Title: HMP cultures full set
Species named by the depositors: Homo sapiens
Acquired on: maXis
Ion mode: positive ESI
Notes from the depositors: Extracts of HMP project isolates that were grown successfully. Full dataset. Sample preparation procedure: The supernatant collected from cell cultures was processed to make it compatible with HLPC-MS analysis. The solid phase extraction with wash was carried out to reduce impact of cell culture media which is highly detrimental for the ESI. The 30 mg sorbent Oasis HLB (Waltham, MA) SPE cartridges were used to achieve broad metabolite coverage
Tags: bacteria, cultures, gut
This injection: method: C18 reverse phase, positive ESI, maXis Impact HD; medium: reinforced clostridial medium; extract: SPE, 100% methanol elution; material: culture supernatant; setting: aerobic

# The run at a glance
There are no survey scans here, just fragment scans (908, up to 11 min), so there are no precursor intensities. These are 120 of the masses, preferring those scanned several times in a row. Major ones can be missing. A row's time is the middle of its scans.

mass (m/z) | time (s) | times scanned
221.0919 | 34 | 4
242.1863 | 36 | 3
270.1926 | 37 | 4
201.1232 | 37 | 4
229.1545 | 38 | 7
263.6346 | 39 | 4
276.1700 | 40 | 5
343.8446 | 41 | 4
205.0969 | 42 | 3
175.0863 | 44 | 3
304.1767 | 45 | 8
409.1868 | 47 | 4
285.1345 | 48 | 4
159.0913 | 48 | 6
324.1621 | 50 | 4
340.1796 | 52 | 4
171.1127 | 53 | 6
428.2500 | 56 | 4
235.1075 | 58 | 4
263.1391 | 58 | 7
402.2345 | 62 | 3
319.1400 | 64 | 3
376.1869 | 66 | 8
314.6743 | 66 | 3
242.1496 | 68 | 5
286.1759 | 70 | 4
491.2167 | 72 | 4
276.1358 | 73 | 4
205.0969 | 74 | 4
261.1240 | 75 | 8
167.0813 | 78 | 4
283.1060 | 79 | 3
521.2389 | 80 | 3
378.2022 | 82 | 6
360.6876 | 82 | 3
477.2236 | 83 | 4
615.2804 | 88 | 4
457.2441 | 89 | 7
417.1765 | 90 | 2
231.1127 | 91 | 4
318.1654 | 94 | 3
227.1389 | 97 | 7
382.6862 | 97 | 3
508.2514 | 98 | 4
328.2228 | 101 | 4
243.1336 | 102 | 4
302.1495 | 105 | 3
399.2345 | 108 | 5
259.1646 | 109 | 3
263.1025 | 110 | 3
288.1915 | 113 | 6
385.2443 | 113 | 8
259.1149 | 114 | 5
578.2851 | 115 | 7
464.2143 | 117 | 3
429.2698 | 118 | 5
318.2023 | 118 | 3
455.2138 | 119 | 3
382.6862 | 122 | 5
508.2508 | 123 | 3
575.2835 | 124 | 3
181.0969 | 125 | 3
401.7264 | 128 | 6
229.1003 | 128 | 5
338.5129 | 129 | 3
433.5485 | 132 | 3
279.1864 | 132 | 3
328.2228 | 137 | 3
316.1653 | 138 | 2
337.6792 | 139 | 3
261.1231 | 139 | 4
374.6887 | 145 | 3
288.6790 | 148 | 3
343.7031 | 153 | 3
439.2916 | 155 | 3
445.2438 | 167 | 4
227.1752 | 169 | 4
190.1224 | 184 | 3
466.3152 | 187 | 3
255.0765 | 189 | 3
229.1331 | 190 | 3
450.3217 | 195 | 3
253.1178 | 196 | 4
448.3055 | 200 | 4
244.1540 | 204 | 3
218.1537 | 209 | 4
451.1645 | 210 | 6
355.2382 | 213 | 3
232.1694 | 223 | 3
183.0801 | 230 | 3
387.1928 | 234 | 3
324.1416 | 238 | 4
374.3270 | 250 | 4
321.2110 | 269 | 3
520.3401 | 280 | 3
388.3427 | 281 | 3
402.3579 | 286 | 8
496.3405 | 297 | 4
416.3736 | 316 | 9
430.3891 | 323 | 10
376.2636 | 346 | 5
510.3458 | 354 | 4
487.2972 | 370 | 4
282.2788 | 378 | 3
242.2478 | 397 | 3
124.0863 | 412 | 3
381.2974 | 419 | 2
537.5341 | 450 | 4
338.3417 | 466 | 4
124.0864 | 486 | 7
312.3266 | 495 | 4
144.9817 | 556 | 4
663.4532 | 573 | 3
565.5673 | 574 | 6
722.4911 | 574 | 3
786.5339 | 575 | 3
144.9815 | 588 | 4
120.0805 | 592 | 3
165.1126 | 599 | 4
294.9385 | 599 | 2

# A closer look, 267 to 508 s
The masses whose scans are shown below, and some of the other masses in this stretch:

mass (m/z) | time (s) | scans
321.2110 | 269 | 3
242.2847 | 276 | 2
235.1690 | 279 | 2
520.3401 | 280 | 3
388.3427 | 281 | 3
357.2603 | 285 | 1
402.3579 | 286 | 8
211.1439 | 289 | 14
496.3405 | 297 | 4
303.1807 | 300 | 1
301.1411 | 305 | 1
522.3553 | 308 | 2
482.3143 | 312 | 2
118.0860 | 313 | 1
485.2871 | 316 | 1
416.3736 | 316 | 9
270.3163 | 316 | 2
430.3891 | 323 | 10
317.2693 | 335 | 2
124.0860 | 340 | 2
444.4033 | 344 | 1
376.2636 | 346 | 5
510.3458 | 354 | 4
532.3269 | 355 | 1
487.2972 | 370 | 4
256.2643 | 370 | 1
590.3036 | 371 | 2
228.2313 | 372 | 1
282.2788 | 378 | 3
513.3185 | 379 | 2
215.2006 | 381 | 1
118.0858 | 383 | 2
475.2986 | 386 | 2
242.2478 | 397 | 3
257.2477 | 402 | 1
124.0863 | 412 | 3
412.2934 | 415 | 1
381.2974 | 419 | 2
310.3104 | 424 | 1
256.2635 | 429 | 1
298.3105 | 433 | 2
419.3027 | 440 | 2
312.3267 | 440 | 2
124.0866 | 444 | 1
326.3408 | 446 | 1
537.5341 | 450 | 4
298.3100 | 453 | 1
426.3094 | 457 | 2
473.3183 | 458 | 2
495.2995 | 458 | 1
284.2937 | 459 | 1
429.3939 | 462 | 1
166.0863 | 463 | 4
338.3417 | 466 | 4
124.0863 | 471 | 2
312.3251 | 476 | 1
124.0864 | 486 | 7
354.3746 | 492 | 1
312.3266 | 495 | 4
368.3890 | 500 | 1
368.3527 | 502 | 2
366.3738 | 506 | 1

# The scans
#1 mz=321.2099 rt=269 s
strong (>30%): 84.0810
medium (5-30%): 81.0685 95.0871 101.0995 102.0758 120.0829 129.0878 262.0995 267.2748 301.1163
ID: Fragments with one fitting formula: 84.0810 C5H10N+. Possible markers: 84.0810 (lysine or pipecolate immonium). Formula: undetermined. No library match.

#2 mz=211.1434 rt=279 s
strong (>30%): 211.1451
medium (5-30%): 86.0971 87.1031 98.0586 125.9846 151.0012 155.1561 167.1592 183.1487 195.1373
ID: The ion is C11H19N2O2+. (p = 0.91).
Ranked candidates for C11H18N2O2 [M+H]+: CCCCC1NC(=O)C2CCCN2C1=O (13%); Cyclo(proline-leucine), CC(C)CC1NC(=O)C2CCCN2C1=O (10%); something else (77%)
Peak assignments: 86.0971 = C5H12N+; 98.0586 = C5H8NO+; 183.1487 = C10H19N2O+ (loss of CO); 211.1451 = C11H19N2O2+ (precursor)

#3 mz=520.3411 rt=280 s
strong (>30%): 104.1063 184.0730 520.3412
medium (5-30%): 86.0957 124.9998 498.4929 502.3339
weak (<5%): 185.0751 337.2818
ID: LPC 18:2, C26H50NO7P, [M+H]+; lysophosphatidylcholine by its class-specific fragments.
Peak assignments: 86.0957 = C5H12N+; 104.1063 = C5H14NO+; 124.9998 = C2H6O4P+; 184.0730 = C5H15NO4P+; 520.3412 = C26H51NO7P+ (precursor)

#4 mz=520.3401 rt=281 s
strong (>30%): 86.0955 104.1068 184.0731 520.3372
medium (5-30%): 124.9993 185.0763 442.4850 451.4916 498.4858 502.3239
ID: Fragments are those of a lysophosphatidylcholine. Mass fits LPC 18:2, C26H50NO7P, as [M+H]+. Double-bond position and branching are not determined.
Peak assignments: 86.0955 = C5H12N+; 104.1068 = C5H14NO+; 124.9993 = C2H6O4P+; 184.0731 = C5H15NO4P+; 502.3239 = C26H49NO6P+ (loss of H2O); 520.3372 = C26H51NO7P+ (precursor)

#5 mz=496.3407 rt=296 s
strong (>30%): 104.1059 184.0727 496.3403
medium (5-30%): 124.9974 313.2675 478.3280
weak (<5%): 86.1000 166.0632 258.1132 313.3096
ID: Lipid: LPC 16:0 (C24H50NO7P, [M+H]+).
Peak assignments: 104.1059 = C5H14NO+; 166.0632 = C5H13NO3P+; 184.0727 = C5H15NO4P+; 313.3096 = C20H41O2+; 478.3280 = C24H49NO6P+ (loss of H2O); 496.3403 = C24H51NO7P+ (precursor)

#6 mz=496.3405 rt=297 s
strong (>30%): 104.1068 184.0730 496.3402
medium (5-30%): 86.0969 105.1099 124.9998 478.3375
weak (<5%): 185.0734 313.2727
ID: LPC 16:0, C24H50NO7P, [M+H]+; lysophosphatidylcholine by its class-specific fragments. The spectrum gives chain length, not branching or attachment site.
Peak assignments: 86.0969 = C5H12N+; 104.1068 = C5H14NO+; 124.9998 = C2H6O4P+; 184.0730 = C5H15NO4P+; 313.2727 = C19H37O3+; 496.3402 = C24H51NO7P+ (precursor)

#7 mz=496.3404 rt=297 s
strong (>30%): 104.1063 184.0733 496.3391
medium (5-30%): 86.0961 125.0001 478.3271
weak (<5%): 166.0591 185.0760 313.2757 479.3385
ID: Level 3: LPC 16:0 | C24H50NO7P | [M+H]+. Branching and the place of the chain on the backbone are not determined.
Peak assignments: 86.0961 = C5H12N+; 104.1063 = C5H14NO+; 125.0001 = C2H6O4P+; 184.0733 = C5H15NO4P+; 478.3271 = C24H49NO6P+ (loss of H2O); 496.3391 = C24H51NO7P+ (precursor)

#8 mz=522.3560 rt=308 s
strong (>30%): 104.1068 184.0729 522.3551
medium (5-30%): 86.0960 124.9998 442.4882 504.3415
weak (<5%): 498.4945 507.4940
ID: Lipid: LPC 18:1 (C26H52NO7P, [M+H]+).
Peak assignments: 86.0960 = C5H12N+; 104.1068 = C5H14NO+; 124.9998 = C2H6O4P+; 184.0729 = C5H15NO4P+; 504.3415 = C26H51NO6P+ (loss of H2O); 522.3551 = C26H53NO7P+ (precursor)

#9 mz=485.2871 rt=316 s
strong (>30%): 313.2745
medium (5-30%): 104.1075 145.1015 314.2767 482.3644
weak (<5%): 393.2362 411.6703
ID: Probably LPG 16:0, C22H45O9P, as [M+H]+. (p = 0.75).
Peak assignments: 145.1015 = C11H13+; 313.2745 = C19H37O3+; 393.2362 = C19H38O6P+ (loss of C3H8O3)

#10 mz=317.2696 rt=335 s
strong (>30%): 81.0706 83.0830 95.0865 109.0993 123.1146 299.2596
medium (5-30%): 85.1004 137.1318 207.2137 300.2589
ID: Tentative composition C18H37O4+. This ion alone may not settle the call. (p = 0.50).
Peak assignments: 81.0706 = C6H9+; 85.1004 = C6H13+; 95.0865 = C7H11+; 137.1318 = C10H17+; 299.2596 = C18H35O3+ (loss of H2O)

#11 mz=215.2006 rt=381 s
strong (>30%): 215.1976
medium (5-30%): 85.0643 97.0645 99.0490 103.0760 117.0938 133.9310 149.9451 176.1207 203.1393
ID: Fragments with one fitting formula: 103.0760 C5H11O2+. Formula: undetermined. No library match.

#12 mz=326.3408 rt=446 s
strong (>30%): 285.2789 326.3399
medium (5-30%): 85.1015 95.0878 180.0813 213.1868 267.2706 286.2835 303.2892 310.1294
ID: Tentative composition C21H44NO+. This spectrum alone may not be enough to confirm it. Some main peaks are unassigned, so the spectrum may be mixed.

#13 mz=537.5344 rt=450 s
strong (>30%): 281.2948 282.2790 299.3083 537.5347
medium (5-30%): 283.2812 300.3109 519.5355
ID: [M+H]+ of C34H68N2O2; a weak lead is N-[2-(hexadecanoylamino)ethyl]hexadecanamide, CCCCCCCCCCCCCCCC(=O)NCCNC(=O)CCCCCCCCCCCCCCC or something close to it. (p = 0.63). Class: Fatty Acyls. A better scan would help confirm this.
Peak assignments: 281.2948 = C18H37N2+; 282.2790 = C18H36NO+; 537.5347 = C34H69N2O2+ (precursor)

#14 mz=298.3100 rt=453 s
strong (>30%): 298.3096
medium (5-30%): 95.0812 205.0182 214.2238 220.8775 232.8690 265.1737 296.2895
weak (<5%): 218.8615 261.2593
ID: Tentative composition C19H40NO+.

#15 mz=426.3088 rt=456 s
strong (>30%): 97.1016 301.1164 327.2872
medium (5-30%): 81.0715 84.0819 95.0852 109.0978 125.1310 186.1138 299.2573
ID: Fragments with one fitting formula: 125.1310 C9H17+, 97.1016 C7H13+, 95.0852 C7H11+. Formula: undetermined. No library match.

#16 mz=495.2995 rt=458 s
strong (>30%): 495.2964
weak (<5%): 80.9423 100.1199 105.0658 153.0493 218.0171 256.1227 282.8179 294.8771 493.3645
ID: The ion is C29H45NaO3P+. This ion alone may not settle the call.

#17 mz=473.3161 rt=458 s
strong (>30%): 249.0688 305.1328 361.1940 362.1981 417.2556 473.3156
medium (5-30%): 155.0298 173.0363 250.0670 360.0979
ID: Ion C29H46O3P+, likely [M+H]+ of C29H45O3P; structure open. (p = 0.90). Class: Benzene and substituted derivatives.
Ranked candidates for C29H45O3P [M+H]+: CC(C)(C)c1ccc(OP(C)(=O)Oc2ccc(C(C)(C)C)cc2C(C)(C)C)c(C(C)(C)C)c1 (25%); bis(2,4-ditert-butylphenyl) methyl phosphite, COP(Oc1ccc(C(C)(C)C)cc1C(C)(C)C)Oc1ccc(C(C)(C)C)cc1C(C)(C)C (14%); Cc1cc(C(C)(C)C)c(OP(O)Oc2ccc(C(C)(C)C)cc2C(C)(C)C)c(C(C)(C)C)c1 (11%); something else (50%)
Peak assignments: 173.0363 = C7H10O3P+; 361.1940 = C21H30O3P+; 417.2556 = C25H38O3P+ (loss of C4H8); 473.3156 = C29H46O3P+ (precursor)

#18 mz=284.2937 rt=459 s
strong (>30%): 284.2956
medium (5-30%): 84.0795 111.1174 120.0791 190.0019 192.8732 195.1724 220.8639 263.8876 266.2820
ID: Tentative composition C18H38NO+.

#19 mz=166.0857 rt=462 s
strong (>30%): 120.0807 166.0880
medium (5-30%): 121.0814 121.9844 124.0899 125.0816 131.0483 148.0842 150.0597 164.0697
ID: Likely Phenylalanine, NC(Cc1ccccc1)C(=O)O (C9H11NO2, [M+H]+). (p = 0.87).
Ranked candidates for C9H11NO2 [M+H]+: Phenylalanine, NC(Cc1ccccc1)C(=O)O (87%); something else (13%)
Peak assignments: 120.0807 = C8H10N+ phenylalanine immonium; 131.0483 = C9H7O+ (loss of H2O + NH3)

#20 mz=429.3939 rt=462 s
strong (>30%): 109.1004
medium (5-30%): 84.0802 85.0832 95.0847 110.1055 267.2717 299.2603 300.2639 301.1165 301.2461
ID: Fragments with one fitting formula: 109.1004 C8H13+, 84.0802 C5H10N+. Formula: undetermined. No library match.

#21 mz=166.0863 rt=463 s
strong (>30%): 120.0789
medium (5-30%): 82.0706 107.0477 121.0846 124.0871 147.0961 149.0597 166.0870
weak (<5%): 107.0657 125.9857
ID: The ion is C9H12NO2+. A better scan would help confirm this.

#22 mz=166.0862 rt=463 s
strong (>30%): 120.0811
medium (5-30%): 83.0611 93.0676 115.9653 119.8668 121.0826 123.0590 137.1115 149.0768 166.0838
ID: Ion C9H12NO2+, likely [M+H]+ of C9H11NO2; structure open. (p = 0.99).
Ranked candidates for C9H11NO2 [M+H]+: Phenylalanine, NC(Cc1ccccc1)C(=O)O (10%); 2,3,5,6-tetrahydro-1H-indole-2-carboxylic acid, O=C(O)C1CC2=CCCC=C2N1 (3%); something else (87%)
Peak assignments: 120.0811 = C8H10N+ (loss of CH2O2); 166.0838 = C9H12NO2+ (precursor)

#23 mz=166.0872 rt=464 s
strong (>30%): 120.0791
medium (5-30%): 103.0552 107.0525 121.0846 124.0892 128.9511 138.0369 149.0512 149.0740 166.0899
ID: Tentative composition C9H12NO2+. A better scan would help confirm this.

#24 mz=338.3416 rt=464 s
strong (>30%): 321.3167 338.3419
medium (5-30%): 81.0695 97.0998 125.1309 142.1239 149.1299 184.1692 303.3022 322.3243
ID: Probably FA 22:1 amide, C22H43NO, as [M+H]+.

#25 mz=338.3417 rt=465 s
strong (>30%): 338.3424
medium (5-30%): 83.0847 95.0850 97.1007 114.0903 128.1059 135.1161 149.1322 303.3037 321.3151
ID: Ion C22H44NO+, likely [M+H]+ of C22H43NO; structure open. (p = 0.97). Class: Fatty Acyls.
Peak assignments: 83.0847 = C6H11+; 95.0850 = C7H11+; 97.1007 = C7H13+; 114.0903 = C6H12NO+; 128.1059 = C7H14NO+; 135.1161 = C10H15+; 149.1322 = C11H17+; 303.3037 = C22H39+ (loss of H2O + NH3); 321.3151 = C22H41O+ (loss of NH3); 338.3424 = C22H44NO+ (precursor)

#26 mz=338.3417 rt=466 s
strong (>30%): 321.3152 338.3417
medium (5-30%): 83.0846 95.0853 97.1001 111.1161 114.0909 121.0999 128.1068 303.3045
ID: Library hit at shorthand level: FA 22:1 amide | C22H43NO | [M+H]+. Class: fatty acid amide.
Peak assignments: 83.0846 = C6H11+; 95.0853 = C7H11+; 97.1001 = C7H13+; 111.1161 = C8H15+; 114.0909 = C6H12NO+; 121.0999 = C9H13+; 128.1068 = C7H14NO+; 303.3045 = C22H39+ (loss of H2O + NH3); 321.3152 = C22H41O+ (loss of NH3); 338.3417 = C22H44NO+ (precursor)

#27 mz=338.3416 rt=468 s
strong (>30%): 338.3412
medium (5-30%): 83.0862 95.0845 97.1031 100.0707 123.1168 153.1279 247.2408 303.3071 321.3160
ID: Probably FA 22:1 amide, C22H43NO, as [M+H]+.

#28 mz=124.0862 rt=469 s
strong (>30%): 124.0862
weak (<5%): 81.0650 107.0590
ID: Ion C6H10N3+, likely [M+H]+ of C6H9N3; structure open. A better scan would help confirm this. (p = 0.77).
Ranked candidates for C6H9N3 [M+H]+: benzene-1,3,5-triamine, Nc1cc(N)cc(N)c1 (11%); something else (89%)
Peak assignments: 107.0590 = C6H7N2+ (loss of NH3); 124.0862 = C6H10N3+ (precursor)

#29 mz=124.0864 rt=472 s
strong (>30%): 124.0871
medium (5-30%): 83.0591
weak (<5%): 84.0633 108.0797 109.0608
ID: The ion is C6H10N3+. (p = 0.92).
Peak assignments: 83.0591 = C4H7N2+ (loss of C2H3N); 124.0871 = C6H10N3+ (precursor)

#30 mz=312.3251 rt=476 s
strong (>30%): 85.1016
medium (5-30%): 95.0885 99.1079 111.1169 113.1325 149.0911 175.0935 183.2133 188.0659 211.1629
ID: Tentative composition C20H42NO+. (p = 0.84).
Peak assignments: 85.1016 = C6H13+; 111.1169 = C8H15+; 113.1325 = C8H17+

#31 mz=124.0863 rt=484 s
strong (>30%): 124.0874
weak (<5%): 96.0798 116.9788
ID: The ion is C6H10N3+. A better scan would help confirm this.

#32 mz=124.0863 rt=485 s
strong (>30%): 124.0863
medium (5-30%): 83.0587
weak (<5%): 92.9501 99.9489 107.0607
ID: The ion is C6H10N3+. A better scan would help confirm this.

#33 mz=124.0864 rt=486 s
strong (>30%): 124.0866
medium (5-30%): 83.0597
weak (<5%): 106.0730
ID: The ion is C6H10N3+. A better scan would help confirm this. (p = 0.97).
Peak assignments: 83.0597 = C4H7N2+ (loss of C2H3N); 124.0866 = C6H10N3+ (precursor)

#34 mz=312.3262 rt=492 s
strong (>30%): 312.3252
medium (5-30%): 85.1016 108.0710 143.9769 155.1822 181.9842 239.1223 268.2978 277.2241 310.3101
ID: Tentative composition C20H42NO+.

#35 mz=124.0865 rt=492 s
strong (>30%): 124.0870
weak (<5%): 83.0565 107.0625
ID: The ion is C6H10N3+. A better scan would help confirm this.

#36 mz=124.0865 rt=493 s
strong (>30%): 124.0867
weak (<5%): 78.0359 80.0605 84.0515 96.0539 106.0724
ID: The ion is C6H10N3+. A better scan would help confirm this.

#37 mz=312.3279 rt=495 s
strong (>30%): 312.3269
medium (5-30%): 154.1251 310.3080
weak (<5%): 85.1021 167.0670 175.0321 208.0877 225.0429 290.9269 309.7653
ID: Tentative composition C20H42NO+. A better scan would help confirm this.

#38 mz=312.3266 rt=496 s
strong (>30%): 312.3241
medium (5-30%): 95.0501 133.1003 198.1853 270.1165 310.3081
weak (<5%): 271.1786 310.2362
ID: Tentative composition C20H42NO+.

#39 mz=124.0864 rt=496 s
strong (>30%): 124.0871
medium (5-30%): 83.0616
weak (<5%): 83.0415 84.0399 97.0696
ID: The ion is C6H10N3+. A better scan would help confirm this.

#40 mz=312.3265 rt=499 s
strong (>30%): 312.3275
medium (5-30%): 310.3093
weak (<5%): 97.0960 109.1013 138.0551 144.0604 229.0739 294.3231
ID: Tentative composition C20H42NO+.

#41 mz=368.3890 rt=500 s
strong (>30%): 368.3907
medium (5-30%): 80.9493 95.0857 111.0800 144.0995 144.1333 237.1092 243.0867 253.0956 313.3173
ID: Tentative composition C24H50NO+. A better scan would help confirm this.

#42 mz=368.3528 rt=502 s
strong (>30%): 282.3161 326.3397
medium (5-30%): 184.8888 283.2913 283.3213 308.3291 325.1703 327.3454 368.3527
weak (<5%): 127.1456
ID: The ion is C23H46NO2+. A better scan would help confirm this. (p = 0.93).
Peak assignments: 282.3161 = C19H40N+ (loss of C4H6O2); 308.3291 = C21H42N+ (loss of C2H4O2); 326.3397 = C21H44NO+ (loss of C2H2O); 368.3527 = C23H46NO2+ (precursor)

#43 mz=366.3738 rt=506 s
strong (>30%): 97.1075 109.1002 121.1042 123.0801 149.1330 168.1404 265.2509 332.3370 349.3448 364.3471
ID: Mass differences fit NH3 to 349.3448. Tentative formulas, best first: C24H48NO+ 0.90. Top candidate: [M+H]+ of C24H47NO. If C24H48NO+: assigned ions: 349.3448 C24H45O+, 265.2509 C18H33O+, 149.1330 C11H17+, 123.0801 C8H11O+, 109.1002 C8H13+. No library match.

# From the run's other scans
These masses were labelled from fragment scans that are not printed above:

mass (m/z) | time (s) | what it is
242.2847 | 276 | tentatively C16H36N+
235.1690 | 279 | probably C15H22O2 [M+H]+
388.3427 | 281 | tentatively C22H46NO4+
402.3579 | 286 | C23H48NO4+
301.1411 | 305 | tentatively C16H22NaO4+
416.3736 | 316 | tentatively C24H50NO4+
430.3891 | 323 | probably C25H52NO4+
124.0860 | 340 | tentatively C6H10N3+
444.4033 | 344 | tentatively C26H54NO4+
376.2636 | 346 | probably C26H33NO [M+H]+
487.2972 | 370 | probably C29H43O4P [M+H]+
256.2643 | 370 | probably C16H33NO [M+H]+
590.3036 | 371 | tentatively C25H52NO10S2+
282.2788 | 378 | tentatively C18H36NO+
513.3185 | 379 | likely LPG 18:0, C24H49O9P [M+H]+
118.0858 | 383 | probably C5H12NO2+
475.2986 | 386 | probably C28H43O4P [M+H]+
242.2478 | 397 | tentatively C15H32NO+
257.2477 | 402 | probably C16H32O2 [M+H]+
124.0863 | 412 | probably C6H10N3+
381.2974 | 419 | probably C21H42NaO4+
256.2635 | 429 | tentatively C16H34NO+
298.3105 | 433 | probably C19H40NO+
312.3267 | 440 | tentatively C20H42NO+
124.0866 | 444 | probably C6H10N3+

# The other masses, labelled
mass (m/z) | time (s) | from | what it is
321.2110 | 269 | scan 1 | no label
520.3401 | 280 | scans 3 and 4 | LPC 18:2, C26H50NO7P [M+H]+
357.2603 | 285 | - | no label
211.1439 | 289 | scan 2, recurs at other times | C11H19N2O2+ (perhaps background, or a peak's tail)
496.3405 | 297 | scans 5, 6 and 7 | LPC 16:0, C24H50NO7P [M+H]+
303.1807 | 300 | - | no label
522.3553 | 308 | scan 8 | LPC 18:1, C26H52NO7P [M+H]+
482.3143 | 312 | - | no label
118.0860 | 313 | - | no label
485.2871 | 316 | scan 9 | likely LPG 16:0, C22H45O9P [M+H]+
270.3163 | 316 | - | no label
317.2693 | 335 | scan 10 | tentatively C18H37O4+
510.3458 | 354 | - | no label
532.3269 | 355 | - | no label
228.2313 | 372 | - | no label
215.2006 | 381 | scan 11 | no label
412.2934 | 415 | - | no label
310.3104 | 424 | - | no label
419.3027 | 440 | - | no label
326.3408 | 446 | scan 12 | tentatively C21H44NO+ (the spectrum may be mixed)
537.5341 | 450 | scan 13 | tentatively N-[2-(hexadecanoylamino)ethyl]hexadecanamide or an isomer, C34H68N2O2 [M+H]+, usually a lab contaminant
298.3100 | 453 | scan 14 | tentatively C19H40NO+
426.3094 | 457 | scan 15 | no label
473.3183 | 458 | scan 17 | probably C29H45O3P [M+H]+
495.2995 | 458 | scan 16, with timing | probably [M+Na]+ of the molecule that gives 473.3183 (C29H45O3P)
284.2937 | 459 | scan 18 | tentatively C18H38NO+
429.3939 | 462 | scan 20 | no label
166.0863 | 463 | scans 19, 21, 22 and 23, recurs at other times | likely Phenylalanine, C9H11NO2 [M+H]+ (perhaps background, or a peak's tail)
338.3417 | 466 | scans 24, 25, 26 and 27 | likely FA 22:1 amide, C22H43NO [M+H]+, usually a lab contaminant
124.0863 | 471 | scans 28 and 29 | probably C6H9N3 [M+H]+
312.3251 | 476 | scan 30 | tentatively C20H42NO+
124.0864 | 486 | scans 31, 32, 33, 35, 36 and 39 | probably C6H10N3+
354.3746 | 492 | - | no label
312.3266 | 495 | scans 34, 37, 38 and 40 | tentatively C20H42NO+
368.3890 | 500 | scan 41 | tentatively C24H50NO+
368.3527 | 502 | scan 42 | probably C23H46NO2+
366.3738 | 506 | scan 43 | no label

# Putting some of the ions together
- At 458 s, 2 masses probably come from one molecule, C29H45O3P: 473.3183 [M+H]+ and 495.2995 [M+Na]+.